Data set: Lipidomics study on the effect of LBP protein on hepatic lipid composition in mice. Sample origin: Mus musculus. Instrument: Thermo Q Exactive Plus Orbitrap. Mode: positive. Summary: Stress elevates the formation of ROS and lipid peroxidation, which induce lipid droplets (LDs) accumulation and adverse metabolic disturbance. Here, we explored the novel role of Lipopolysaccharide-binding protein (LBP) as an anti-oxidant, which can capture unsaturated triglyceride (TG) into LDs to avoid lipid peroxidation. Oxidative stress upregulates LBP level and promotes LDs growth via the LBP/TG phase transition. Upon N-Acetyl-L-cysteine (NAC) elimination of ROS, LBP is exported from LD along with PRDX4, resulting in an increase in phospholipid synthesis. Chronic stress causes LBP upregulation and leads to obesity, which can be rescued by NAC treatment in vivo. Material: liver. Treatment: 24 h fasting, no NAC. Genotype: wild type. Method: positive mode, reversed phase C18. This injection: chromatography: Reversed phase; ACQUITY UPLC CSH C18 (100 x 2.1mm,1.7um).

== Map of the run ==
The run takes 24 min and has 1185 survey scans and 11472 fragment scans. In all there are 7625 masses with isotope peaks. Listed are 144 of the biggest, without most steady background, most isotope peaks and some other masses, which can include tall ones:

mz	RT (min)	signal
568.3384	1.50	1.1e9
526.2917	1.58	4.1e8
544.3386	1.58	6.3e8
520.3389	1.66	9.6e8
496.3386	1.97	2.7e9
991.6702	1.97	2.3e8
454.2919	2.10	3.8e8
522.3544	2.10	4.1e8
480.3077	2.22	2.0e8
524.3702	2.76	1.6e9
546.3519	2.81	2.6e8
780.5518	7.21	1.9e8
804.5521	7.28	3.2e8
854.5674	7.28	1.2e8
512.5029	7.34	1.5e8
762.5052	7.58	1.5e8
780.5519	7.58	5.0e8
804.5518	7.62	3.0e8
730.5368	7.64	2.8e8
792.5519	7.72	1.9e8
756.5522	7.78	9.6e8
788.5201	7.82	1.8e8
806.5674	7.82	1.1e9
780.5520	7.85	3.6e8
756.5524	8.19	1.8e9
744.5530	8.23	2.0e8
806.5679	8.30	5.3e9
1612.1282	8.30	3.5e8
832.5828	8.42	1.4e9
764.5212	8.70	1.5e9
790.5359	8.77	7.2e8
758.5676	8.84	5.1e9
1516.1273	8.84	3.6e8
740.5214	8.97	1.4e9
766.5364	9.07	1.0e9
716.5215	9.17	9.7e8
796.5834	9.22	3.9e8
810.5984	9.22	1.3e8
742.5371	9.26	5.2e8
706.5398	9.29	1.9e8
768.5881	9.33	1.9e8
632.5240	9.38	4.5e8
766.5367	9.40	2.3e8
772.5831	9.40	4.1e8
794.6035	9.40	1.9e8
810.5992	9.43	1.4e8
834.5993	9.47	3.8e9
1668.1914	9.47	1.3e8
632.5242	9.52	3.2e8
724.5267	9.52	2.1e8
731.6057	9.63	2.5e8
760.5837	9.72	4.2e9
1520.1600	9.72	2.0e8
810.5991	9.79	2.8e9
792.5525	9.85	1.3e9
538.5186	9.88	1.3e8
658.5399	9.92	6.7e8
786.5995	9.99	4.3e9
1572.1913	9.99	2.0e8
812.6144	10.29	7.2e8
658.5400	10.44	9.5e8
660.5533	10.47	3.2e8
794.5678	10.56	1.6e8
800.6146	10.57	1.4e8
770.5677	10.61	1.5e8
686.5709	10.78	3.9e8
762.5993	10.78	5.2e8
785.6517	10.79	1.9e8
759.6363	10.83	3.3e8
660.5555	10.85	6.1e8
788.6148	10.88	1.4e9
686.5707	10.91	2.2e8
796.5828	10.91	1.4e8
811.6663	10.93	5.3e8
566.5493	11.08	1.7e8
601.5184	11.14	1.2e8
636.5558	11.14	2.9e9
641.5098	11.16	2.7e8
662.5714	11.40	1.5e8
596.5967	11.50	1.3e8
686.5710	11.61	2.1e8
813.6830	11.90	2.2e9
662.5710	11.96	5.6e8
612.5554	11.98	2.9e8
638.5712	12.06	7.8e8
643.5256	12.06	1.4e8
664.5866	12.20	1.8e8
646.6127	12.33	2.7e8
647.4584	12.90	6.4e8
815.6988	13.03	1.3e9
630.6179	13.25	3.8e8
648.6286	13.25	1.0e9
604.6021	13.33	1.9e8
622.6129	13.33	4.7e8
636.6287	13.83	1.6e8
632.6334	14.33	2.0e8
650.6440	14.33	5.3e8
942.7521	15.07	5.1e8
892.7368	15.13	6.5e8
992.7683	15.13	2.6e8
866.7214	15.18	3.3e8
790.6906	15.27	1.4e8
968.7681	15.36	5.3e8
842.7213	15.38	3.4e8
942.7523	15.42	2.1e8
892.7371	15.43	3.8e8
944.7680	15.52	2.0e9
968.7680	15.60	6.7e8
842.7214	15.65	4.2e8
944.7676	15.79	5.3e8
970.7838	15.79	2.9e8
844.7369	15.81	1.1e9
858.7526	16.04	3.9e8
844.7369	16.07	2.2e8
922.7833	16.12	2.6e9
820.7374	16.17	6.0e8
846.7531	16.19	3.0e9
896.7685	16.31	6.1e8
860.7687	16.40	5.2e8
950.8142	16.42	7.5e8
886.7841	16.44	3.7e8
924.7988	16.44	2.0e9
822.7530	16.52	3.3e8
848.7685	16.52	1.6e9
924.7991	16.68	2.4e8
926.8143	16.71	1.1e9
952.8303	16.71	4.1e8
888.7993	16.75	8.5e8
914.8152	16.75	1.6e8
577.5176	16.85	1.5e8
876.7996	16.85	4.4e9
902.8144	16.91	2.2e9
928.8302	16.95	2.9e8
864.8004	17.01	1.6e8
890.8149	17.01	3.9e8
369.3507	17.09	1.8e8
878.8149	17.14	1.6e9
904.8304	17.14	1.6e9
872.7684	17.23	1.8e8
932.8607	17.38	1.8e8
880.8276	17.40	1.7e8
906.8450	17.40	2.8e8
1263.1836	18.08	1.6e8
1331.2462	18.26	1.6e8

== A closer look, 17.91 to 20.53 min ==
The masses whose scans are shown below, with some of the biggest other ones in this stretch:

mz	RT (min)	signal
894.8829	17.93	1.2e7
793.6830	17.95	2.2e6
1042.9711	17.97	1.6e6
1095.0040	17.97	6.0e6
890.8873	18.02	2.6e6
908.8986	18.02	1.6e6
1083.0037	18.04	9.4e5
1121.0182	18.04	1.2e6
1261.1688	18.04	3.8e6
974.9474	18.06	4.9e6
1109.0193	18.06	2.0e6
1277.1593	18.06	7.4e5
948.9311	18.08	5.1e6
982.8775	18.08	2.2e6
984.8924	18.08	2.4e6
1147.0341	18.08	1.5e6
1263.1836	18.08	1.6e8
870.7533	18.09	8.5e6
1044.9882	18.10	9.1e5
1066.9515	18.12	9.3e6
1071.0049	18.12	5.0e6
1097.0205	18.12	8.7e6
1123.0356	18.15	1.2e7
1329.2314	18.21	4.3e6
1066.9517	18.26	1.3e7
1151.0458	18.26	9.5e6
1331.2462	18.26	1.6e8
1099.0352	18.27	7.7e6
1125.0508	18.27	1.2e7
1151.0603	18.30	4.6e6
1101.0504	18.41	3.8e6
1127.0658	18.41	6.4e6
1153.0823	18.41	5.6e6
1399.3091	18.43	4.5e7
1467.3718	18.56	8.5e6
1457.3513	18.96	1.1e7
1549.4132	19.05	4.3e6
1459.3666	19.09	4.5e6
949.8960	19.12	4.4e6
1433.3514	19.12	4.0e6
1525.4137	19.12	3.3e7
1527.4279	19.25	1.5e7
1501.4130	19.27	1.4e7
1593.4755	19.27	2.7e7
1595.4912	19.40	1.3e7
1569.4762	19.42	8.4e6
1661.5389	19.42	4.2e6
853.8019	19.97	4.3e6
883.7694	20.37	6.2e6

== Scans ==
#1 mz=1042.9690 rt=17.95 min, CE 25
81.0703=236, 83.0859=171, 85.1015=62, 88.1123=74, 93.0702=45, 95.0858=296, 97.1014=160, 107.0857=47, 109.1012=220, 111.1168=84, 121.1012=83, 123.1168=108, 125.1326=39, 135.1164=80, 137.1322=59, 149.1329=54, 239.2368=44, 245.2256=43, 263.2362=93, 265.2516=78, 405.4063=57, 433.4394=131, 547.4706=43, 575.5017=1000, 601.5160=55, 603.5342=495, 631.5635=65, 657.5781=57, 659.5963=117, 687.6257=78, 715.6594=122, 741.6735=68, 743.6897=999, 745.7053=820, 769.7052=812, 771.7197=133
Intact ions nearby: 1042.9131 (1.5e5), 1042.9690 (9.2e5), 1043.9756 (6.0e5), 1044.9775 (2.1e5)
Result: The ion is C67H128NO6+. Estimated probability 0.97.
Assigned peaks: m/z 81.0703 C6H9+; m/z 83.0859 C6H11+; m/z 85.1015 C6H13+; m/z 93.0702 C7H9+; m/z 95.0858 C7H11+; m/z 97.1014 C7H13+; m/z 107.0857 C8H11+; m/z 109.1012 C8H13+; m/z 111.1168 C8H15+; m/z 121.1012 C9H13+; m/z 123.1168 C9H15+; m/z 135.1164 C10H15+; m/z 137.1322 C10H17+; m/z 149.1329 C11H17+; m/z 239.2368 C16H31O+; m/z 433.4394 C30H57O+; m/z 603.5342 C39H71O4+; m/z 659.5963 C43H79O4+; m/z 715.6594 C47H87O4+; m/z 743.6897 C49H91O4+; m/z 745.7053 C49H93O4+; m/z 769.7052 C51H93O4+

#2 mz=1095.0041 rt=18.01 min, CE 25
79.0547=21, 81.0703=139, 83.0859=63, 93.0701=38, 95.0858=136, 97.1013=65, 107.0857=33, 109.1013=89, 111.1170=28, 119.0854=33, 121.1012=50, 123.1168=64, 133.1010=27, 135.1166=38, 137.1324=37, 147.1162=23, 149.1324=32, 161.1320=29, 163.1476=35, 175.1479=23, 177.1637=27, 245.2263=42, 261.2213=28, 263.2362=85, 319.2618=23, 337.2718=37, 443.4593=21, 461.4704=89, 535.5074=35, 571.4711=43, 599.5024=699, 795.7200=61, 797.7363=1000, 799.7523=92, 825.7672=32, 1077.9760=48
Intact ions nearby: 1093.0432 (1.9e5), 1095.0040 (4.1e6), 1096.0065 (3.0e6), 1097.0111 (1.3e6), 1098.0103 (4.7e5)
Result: Best ion formula, uncertain: C71H132NO6+.
Assigned peaks: m/z 81.0703 C6H9+; m/z 83.0859 C6H11+; m/z 95.0858 C7H11+; m/z 97.1013 C7H13+; m/z 109.1013 C8H13+; m/z 121.1012 C9H13+; m/z 123.1168 C9H15+; m/z 245.2263 C18H29+; m/z 797.7363 C53H97O4+; m/z 799.7523 C53H99O4+; m/z 1077.9760 C71H129O6+

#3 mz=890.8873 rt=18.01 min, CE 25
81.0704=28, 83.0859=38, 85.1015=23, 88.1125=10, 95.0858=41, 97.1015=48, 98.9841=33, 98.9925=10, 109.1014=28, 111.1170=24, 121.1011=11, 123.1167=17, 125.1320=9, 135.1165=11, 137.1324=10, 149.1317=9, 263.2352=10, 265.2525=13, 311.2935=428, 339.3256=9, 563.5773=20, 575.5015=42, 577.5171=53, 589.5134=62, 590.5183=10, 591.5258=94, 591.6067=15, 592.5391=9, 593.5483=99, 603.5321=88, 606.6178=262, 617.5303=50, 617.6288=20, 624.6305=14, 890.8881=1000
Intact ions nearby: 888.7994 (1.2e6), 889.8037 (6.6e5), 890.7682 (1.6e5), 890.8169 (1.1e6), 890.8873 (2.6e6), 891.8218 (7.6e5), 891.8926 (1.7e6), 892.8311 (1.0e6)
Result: Small ions: 111.1170 C8H15+, 109.1014 C8H13+, 97.1015 C7H13+, 95.0858 C7H11+, 85.1015 C6H13+, 83.0859 C6H11+, 81.0704 C6H9+.

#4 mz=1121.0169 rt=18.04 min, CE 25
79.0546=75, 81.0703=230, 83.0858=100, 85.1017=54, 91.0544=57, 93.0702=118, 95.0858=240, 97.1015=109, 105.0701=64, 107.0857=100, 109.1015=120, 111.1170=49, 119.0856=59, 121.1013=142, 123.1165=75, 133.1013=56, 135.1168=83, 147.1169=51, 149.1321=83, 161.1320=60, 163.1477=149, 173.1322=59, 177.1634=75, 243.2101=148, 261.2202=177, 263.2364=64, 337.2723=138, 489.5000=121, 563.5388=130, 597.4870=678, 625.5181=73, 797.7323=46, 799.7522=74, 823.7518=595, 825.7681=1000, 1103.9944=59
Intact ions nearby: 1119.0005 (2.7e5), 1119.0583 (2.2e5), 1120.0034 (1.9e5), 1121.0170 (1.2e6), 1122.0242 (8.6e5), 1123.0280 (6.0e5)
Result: Best ion formula, uncertain: C73H134NO6+.
Assigned peaks: m/z 79.0546 C6H7+; m/z 81.0703 C6H9+; m/z 83.0858 C6H11+; m/z 85.1017 C6H13+; m/z 91.0544 C7H7+; m/z 93.0702 C7H9+; m/z 95.0858 C7H11+; m/z 97.1015 C7H13+; m/z 105.0701 C8H9+; m/z 107.0857 C8H11+; m/z 109.1015 C8H13+; m/z 111.1170 C8H15+; m/z 119.0856 C9H11+; m/z 121.1013 C9H13+; m/z 123.1165 C9H15+; m/z 133.1013 C10H13+; m/z 135.1168 C10H15+; m/z 147.1169 C11H15+; m/z 149.1321 C11H17+; m/z 161.1320 C12H17+; m/z 163.1477 C12H19+; m/z 173.1322 C13H17+; m/z 177.1634 C13H21+; m/z 243.2101 C18H27+; m/z 263.2364 C18H31O+; m/z 625.5181 C41H69O4+; m/z 799.7522 C53H99O4+; m/z 823.7518 C55H99O4+; m/z 825.7681 C55H101O4+; m/z 1103.9944 C73H131O6+

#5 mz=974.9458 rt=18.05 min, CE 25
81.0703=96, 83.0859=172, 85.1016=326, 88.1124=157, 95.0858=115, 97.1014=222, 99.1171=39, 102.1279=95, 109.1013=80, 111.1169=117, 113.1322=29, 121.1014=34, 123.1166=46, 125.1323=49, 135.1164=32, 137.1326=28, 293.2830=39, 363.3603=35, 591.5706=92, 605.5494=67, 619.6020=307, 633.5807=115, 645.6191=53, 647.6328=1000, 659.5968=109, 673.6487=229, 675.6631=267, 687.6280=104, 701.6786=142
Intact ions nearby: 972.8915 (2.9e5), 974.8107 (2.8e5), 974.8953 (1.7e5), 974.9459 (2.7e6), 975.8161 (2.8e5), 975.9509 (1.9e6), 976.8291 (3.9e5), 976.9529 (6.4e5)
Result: Best ion formula, uncertain: C63H124NO5+.
Assigned peaks: m/z 81.0703 C6H9+; m/z 83.0859 C6H11+; m/z 85.1016 C6H13+; m/z 95.0858 C7H11+; m/z 97.1014 C7H13+; m/z 109.1013 C8H13+; m/z 111.1169 C8H15+; m/z 123.1166 C9H15+; m/z 125.1323 C9H17+; m/z 591.5706 C39H75O3+; m/z 605.5494 C39H73O4+; m/z 619.6020 C41H79O3+; m/z 633.5807 C41H77O4+; m/z 645.6191 C43H81O3+; m/z 647.6328 C43H83O3+; m/z 673.6487 C45H85O3+

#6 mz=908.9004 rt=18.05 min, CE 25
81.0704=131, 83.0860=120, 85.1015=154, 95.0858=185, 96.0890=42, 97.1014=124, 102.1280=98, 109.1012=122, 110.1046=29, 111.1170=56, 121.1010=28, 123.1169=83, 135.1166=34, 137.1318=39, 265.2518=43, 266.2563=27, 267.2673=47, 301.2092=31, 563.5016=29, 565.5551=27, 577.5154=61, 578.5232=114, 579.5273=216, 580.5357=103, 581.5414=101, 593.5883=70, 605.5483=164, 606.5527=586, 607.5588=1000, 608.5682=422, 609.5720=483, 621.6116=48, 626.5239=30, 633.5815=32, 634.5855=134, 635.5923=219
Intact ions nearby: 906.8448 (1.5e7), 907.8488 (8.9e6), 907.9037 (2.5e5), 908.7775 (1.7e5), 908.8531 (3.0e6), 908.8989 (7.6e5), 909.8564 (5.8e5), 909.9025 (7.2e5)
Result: Small ions: 123.1169 C9H15+, 111.1170 C8H15+, 109.1012 C8H13+, 102.1280 C6H16N+, 97.1014 C7H13+, 95.0858 C7H11+, 85.1015 C6H13+, 83.0860 C6H11+, 81.0704 C6H9+. The spectrum may be mixed.

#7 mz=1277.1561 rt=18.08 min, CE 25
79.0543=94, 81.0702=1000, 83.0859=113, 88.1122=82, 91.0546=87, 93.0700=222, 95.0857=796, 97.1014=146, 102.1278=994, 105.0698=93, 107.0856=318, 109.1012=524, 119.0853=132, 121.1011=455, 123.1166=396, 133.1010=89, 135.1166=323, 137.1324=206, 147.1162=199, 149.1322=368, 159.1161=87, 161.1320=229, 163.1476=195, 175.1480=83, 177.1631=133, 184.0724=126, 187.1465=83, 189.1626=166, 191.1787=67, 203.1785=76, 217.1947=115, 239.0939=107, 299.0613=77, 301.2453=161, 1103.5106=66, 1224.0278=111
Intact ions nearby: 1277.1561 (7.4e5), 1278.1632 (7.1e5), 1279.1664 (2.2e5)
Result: Small ions: 149.1322 C11H17+, 137.1324 C10H17+, 135.1166 C10H15+, 133.1010 C10H13+, 123.1166 C9H15+, 121.1011 C9H13+, 119.0853 C9H11+, 109.1012 C8H13+, 107.0856 C8H11+, 105.0698 C8H9+, 102.1278 C6H16N+, 97.1014 C7H13+, 95.0857 C7H11+, 93.0700 C7H9+, 91.0546 C7H7+, 88.1122 C5H14N+, 83.0859 C6H11+, 81.0702 C6H9+, 79.0543 C6H7+.

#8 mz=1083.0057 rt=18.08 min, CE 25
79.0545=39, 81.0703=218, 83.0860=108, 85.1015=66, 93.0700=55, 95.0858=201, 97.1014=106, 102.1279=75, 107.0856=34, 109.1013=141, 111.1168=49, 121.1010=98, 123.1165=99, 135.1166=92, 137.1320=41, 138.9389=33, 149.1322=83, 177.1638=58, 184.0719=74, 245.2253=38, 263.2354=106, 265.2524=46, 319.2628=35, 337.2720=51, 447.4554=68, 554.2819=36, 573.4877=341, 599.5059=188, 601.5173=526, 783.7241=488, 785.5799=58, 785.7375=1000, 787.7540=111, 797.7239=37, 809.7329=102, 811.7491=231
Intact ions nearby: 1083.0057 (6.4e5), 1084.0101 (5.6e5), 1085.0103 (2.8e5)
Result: C70H132NO6+; most likely C70H128O6 as [M+NH4]+. No structure assigned. This scan alone may not settle the call. Estimated probability 0.86.
Assigned peaks: m/z 81.0703 C6H9+; m/z 83.0860 C6H11+; m/z 85.1015 C6H13+; m/z 93.0700 C7H9+; m/z 95.0858 C7H11+; m/z 97.1014 C7H13+; m/z 109.1013 C8H13+; m/z 111.1168 C8H15+; m/z 121.1010 C9H13+; m/z 123.1165 C9H15+; m/z 135.1166 C10H15+; m/z 137.1320 C10H17+; m/z 149.1322 C11H17+; m/z 177.1638 C13H21+; m/z 265.2524 C18H33O+; m/z 447.4554 C31H59O+; m/z 599.5059 C39H67O4+; m/z 783.7241 C52H95O4+; m/z 785.7375 C52H97O4+; m/z 787.7540 C52H99O4+

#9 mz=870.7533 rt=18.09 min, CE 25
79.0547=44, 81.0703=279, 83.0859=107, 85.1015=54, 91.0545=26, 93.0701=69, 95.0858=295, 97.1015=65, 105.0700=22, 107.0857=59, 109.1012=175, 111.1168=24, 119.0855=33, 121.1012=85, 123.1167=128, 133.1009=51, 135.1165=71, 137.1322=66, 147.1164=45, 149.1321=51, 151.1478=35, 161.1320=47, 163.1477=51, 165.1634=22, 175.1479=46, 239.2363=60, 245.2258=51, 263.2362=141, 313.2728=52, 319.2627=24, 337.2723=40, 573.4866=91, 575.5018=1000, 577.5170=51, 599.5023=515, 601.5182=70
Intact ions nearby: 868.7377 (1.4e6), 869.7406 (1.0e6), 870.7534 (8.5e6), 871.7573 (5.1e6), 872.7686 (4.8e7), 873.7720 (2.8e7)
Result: The ion is C55H100NO6+. Estimated probability 0.98.
Assigned peaks: m/z 79.0547 C6H7+; m/z 81.0703 C6H9+; m/z 83.0859 C6H11+; m/z 85.1015 C6H13+; m/z 93.0701 C7H9+; m/z 95.0858 C7H11+; m/z 97.1015 C7H13+; m/z 107.0857 C8H11+; m/z 109.1012 C8H13+; m/z 121.1012 C9H13+; m/z 123.1167 C9H15+; m/z 133.1009 C10H13+; m/z 135.1165 C10H15+; m/z 137.1322 C10H17+; m/z 147.1164 C11H15+; m/z 149.1321 C11H17+; m/z 161.1320 C12H17+; m/z 163.1477 C12H19+; m/z 175.1479 C13H19+; m/z 239.2363 C16H31O+; m/z 245.2258 C18H29+; m/z 573.4866 C37H65O4+; m/z 599.5023 C39H67O4+; m/z 601.5182 C39H69O4+

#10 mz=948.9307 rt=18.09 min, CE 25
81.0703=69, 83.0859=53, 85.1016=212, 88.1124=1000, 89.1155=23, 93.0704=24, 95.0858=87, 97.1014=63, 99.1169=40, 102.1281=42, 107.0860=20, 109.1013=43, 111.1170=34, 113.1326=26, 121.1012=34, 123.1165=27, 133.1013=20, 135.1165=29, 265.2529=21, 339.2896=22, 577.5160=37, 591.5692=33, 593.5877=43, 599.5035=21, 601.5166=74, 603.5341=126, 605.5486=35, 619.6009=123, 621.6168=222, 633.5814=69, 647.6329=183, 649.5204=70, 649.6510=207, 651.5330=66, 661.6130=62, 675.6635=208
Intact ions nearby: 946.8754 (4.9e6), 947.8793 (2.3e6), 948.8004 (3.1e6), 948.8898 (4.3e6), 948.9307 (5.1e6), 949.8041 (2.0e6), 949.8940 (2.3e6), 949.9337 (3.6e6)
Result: Best ion formula, uncertain: C61H122NO5+. The call may need more than this one scan. Estimated probability 0.68. The spectrum may be mixed.
Assigned peaks: m/z 81.0703 C6H9+; m/z 83.0859 C6H11+; m/z 85.1016 C6H13+; m/z 95.0858 C7H11+; m/z 97.1014 C7H13+; m/z 109.1013 C8H13+; m/z 593.5877 C39H77O3+; m/z 619.6009 C41H79O3+; m/z 621.6168 C41H81O3+; m/z 647.6329 C43H83O3+; m/z 649.6510 C43H85O3+; m/z 675.6635 C45H87O3+

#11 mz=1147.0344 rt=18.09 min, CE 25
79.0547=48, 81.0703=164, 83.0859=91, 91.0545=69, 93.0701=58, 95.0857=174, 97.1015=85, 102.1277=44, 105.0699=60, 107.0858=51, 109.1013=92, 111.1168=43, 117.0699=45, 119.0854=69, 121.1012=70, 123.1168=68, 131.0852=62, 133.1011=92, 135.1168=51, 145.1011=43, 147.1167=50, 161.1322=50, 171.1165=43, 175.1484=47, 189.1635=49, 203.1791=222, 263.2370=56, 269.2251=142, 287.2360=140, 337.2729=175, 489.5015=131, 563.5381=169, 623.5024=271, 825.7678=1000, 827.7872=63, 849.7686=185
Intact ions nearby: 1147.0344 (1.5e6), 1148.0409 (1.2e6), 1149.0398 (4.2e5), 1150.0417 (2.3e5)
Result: C75H136NO6+; most likely C75H132O6 as [M+NH4]+. No structure assigned. Estimated probability 0.88. Class: Glycerolipids.
Assigned peaks: m/z 79.0547 C6H7+; m/z 81.0703 C6H9+; m/z 83.0859 C6H11+; m/z 91.0545 C7H7+; m/z 93.0701 C7H9+; m/z 95.0857 C7H11+; m/z 97.1015 C7H13+; m/z 105.0699 C8H9+; m/z 107.0858 C8H11+; m/z 109.1013 C8H13+; m/z 111.1168 C8H15+; m/z 117.0699 C9H9+; m/z 119.0854 C9H11+; m/z 121.1012 C9H13+; m/z 123.1168 C9H15+; m/z 131.0852 C10H11+; m/z 133.1011 C10H13+; m/z 135.1168 C10H15+; m/z 145.1011 C11H13+; m/z 147.1167 C11H15+; m/z 161.1322 C12H17+; m/z 171.1165 C13H15+; m/z 175.1484 C13H19+; m/z 189.1635 C14H21+; m/z 203.1791 C15H23+; m/z 263.2370 C18H31O+; m/z 337.2729 C21H37O3+; m/z 825.7678 C55H101O4+; m/z 827.7872 C55H103O4+; m/z 849.7686 C57H101O4+

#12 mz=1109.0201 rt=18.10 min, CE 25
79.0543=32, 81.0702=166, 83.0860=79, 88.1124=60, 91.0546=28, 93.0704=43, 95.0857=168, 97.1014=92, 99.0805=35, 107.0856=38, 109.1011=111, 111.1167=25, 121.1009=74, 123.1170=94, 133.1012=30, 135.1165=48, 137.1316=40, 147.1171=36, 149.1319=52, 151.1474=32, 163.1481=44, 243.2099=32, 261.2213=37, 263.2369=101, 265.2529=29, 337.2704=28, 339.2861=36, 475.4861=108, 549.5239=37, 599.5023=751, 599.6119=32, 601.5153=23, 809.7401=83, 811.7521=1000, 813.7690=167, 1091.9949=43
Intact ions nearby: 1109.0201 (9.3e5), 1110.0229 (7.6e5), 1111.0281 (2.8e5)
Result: Best ion formula, uncertain: C72H134NO6+.
Assigned peaks: m/z 81.0702 C6H9+; m/z 83.0860 C6H11+; m/z 93.0704 C7H9+; m/z 95.0857 C7H11+; m/z 97.1014 C7H13+; m/z 109.1011 C8H13+; m/z 121.1009 C9H13+; m/z 123.1170 C9H15+; m/z 135.1165 C10H15+; m/z 149.1319 C11H17+; m/z 163.1481 C12H19+; m/z 263.2369 C18H31O+; m/z 475.4861 C33H63O+; m/z 809.7401 C54H97O4+; m/z 811.7521 C54H99O4+; m/z 813.7690 C54H101O4+; m/z 1091.9949 C72H131O6+

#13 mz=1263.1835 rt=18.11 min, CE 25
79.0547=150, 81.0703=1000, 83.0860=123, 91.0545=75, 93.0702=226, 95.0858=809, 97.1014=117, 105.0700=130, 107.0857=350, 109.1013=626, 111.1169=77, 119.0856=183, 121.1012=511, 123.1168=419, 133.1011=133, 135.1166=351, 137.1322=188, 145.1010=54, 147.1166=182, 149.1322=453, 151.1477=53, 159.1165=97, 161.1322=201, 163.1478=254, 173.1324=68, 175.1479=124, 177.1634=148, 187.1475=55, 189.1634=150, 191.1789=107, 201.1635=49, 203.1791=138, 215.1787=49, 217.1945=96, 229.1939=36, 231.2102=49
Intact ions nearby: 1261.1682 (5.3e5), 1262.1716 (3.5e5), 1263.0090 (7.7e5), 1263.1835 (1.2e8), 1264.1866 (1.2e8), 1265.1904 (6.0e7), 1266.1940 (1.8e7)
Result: Small ions: 173.1324 C13H17+, 163.1478 C12H19+, 161.1322 C12H17+, 159.1165 C12H15+, 151.1477 C11H19+, 149.1322 C11H17+, 147.1166 C11H15+, 145.1010 C11H13+, 137.1322 C10H17+, 135.1166 C10H15+, 133.1011 C10H13+, 123.1168 C9H15+, 121.1012 C9H13+, 119.0856 C9H11+, 111.1169 C8H15+, 109.1013 C8H13+, 107.0857 C8H11+, 105.0700 C8H9+, 97.1014 C7H13+, 95.0858 C7H11+, 93.0702 C7H9+, 91.0545 C7H7+, 83.0860 C6H11+, 81.0703 C6H9+, 79.0547 C6H7+.

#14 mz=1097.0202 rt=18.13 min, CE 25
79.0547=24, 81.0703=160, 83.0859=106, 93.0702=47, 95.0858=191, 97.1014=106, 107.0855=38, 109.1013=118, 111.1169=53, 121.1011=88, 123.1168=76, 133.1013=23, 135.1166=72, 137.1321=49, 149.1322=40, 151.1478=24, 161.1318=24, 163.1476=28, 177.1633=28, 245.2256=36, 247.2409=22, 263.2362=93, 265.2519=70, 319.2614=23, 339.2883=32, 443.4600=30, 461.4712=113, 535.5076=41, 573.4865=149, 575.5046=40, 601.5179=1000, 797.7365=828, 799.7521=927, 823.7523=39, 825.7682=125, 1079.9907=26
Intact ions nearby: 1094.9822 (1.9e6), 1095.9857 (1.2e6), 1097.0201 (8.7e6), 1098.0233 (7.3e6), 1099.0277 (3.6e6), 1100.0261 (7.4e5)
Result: The ion is C71H134NO6+. Estimated probability 0.92.
Assigned peaks: m/z 81.0703 C6H9+; m/z 83.0859 C6H11+; m/z 93.0702 C7H9+; m/z 95.0858 C7H11+; m/z 97.1014 C7H13+; m/z 109.1013 C8H13+; m/z 111.1169 C8H15+; m/z 121.1011 C9H13+; m/z 123.1168 C9H15+; m/z 135.1166 C10H15+; m/z 137.1321 C10H17+; m/z 149.1322 C11H17+; m/z 461.4712 C32H61O+; m/z 797.7365 C53H97O4+; m/z 799.7521 C53H99O4+; m/z 825.7682 C55H101O4+

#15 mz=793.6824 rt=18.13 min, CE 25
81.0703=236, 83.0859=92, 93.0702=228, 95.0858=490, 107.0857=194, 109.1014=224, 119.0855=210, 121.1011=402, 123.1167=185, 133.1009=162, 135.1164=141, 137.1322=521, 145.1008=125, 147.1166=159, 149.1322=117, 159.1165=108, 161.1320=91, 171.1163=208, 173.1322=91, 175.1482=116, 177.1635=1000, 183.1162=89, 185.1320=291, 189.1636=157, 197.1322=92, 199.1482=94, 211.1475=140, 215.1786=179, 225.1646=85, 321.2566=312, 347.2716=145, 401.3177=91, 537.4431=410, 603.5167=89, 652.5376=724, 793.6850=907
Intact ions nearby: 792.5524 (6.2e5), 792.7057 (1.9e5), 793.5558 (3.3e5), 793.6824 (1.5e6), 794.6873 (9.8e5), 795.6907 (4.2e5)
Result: Small ions: 173.1322 C13H17+, 159.1165 C12H15+, 149.1322 C11H17+, 147.1166 C11H15+, 145.1008 C11H13+, 137.1322 C10H17+, 135.1164 C10H15+, 133.1009 C10H13+, 123.1167 C9H15+, 121.1011 C9H13+, 119.0855 C9H11+, 109.1014 C8H13+, 107.0857 C8H11+, 95.0858 C7H11+, 93.0702 C7H9+, 83.0859 C6H11+, 81.0703 C6H9+.

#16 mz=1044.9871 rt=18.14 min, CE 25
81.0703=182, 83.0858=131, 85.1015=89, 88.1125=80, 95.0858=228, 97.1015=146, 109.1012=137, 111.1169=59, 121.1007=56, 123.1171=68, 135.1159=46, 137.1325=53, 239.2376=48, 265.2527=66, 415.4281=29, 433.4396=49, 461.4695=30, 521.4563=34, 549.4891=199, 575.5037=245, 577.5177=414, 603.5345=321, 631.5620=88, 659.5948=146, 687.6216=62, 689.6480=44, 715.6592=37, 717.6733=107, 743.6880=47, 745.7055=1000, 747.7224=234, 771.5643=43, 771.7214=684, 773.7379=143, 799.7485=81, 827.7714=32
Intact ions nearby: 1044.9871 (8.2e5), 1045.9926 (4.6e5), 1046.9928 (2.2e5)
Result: The ion is C67H130NO6+. Estimated probability 0.99.
Assigned peaks: m/z 81.0703 C6H9+; m/z 83.0858 C6H11+; m/z 85.1015 C6H13+; m/z 95.0858 C7H11+; m/z 97.1015 C7H13+; m/z 109.1012 C8H13+; m/z 111.1169 C8H15+; m/z 121.1007 C9H13+; m/z 123.1171 C9H15+; m/z 137.1325 C10H17+; m/z 239.2376 C16H31O+; m/z 265.2527 C18H33O+; m/z 433.4396 C30H57O+; m/z 575.5037 C37H67O4+; m/z 577.5177 C37H69O4+; m/z 603.5345 C39H71O4+; m/z 689.6480 C45H85O4+; m/z 745.7055 C49H93O4+; m/z 747.7224 C49H95O4+; m/z 771.7214 C51H95O4+; m/z 773.7379 C51H97O4+

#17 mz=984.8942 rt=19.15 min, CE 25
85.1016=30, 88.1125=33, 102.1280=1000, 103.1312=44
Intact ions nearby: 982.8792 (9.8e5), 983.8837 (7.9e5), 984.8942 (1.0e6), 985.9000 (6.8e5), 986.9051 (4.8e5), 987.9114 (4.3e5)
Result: Best ion formula, uncertain: C63H118NO6+. Estimated probability 0.86.

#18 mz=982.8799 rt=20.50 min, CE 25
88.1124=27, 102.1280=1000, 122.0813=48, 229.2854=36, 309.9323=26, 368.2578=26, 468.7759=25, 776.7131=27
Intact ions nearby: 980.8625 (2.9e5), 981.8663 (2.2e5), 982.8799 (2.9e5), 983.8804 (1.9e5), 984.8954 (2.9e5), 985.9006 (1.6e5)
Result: Best ion formula, uncertain: C63H116NO6+. This scan alone may not settle the call. Estimated probability 0.71.

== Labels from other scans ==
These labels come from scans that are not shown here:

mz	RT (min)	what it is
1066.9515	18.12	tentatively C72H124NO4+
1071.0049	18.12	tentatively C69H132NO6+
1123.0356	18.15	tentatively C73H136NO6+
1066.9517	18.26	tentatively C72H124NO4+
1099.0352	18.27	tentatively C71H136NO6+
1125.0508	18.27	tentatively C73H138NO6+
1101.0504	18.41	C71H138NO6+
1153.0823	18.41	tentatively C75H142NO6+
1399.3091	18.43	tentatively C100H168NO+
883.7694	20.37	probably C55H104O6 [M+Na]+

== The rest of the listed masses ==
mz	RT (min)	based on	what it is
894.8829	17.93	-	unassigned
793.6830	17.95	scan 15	unassigned
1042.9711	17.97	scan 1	C67H128NO6+
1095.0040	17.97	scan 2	tentatively C71H132NO6+
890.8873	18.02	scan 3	unassigned
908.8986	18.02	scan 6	unassigned
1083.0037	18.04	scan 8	probably C70H128O6 [M+NH4]+
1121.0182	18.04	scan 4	tentatively C73H134NO6+
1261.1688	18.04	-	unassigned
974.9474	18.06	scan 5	tentatively C63H124NO5+
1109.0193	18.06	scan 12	tentatively C72H134NO6+
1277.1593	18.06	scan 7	unassigned
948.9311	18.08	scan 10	tentatively C61H122NO5+ (the spectrum may be mixed)
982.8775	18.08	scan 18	tentatively C63H116NO6+
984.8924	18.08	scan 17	tentatively C63H118NO6+
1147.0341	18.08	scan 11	probably C75H132O6 [M+NH4]+
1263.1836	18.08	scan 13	unassigned
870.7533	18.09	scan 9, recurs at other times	C55H100NO6+ (perhaps background, or a peak's tail)
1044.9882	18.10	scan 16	C67H130NO6+
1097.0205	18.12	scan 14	C71H134NO6+
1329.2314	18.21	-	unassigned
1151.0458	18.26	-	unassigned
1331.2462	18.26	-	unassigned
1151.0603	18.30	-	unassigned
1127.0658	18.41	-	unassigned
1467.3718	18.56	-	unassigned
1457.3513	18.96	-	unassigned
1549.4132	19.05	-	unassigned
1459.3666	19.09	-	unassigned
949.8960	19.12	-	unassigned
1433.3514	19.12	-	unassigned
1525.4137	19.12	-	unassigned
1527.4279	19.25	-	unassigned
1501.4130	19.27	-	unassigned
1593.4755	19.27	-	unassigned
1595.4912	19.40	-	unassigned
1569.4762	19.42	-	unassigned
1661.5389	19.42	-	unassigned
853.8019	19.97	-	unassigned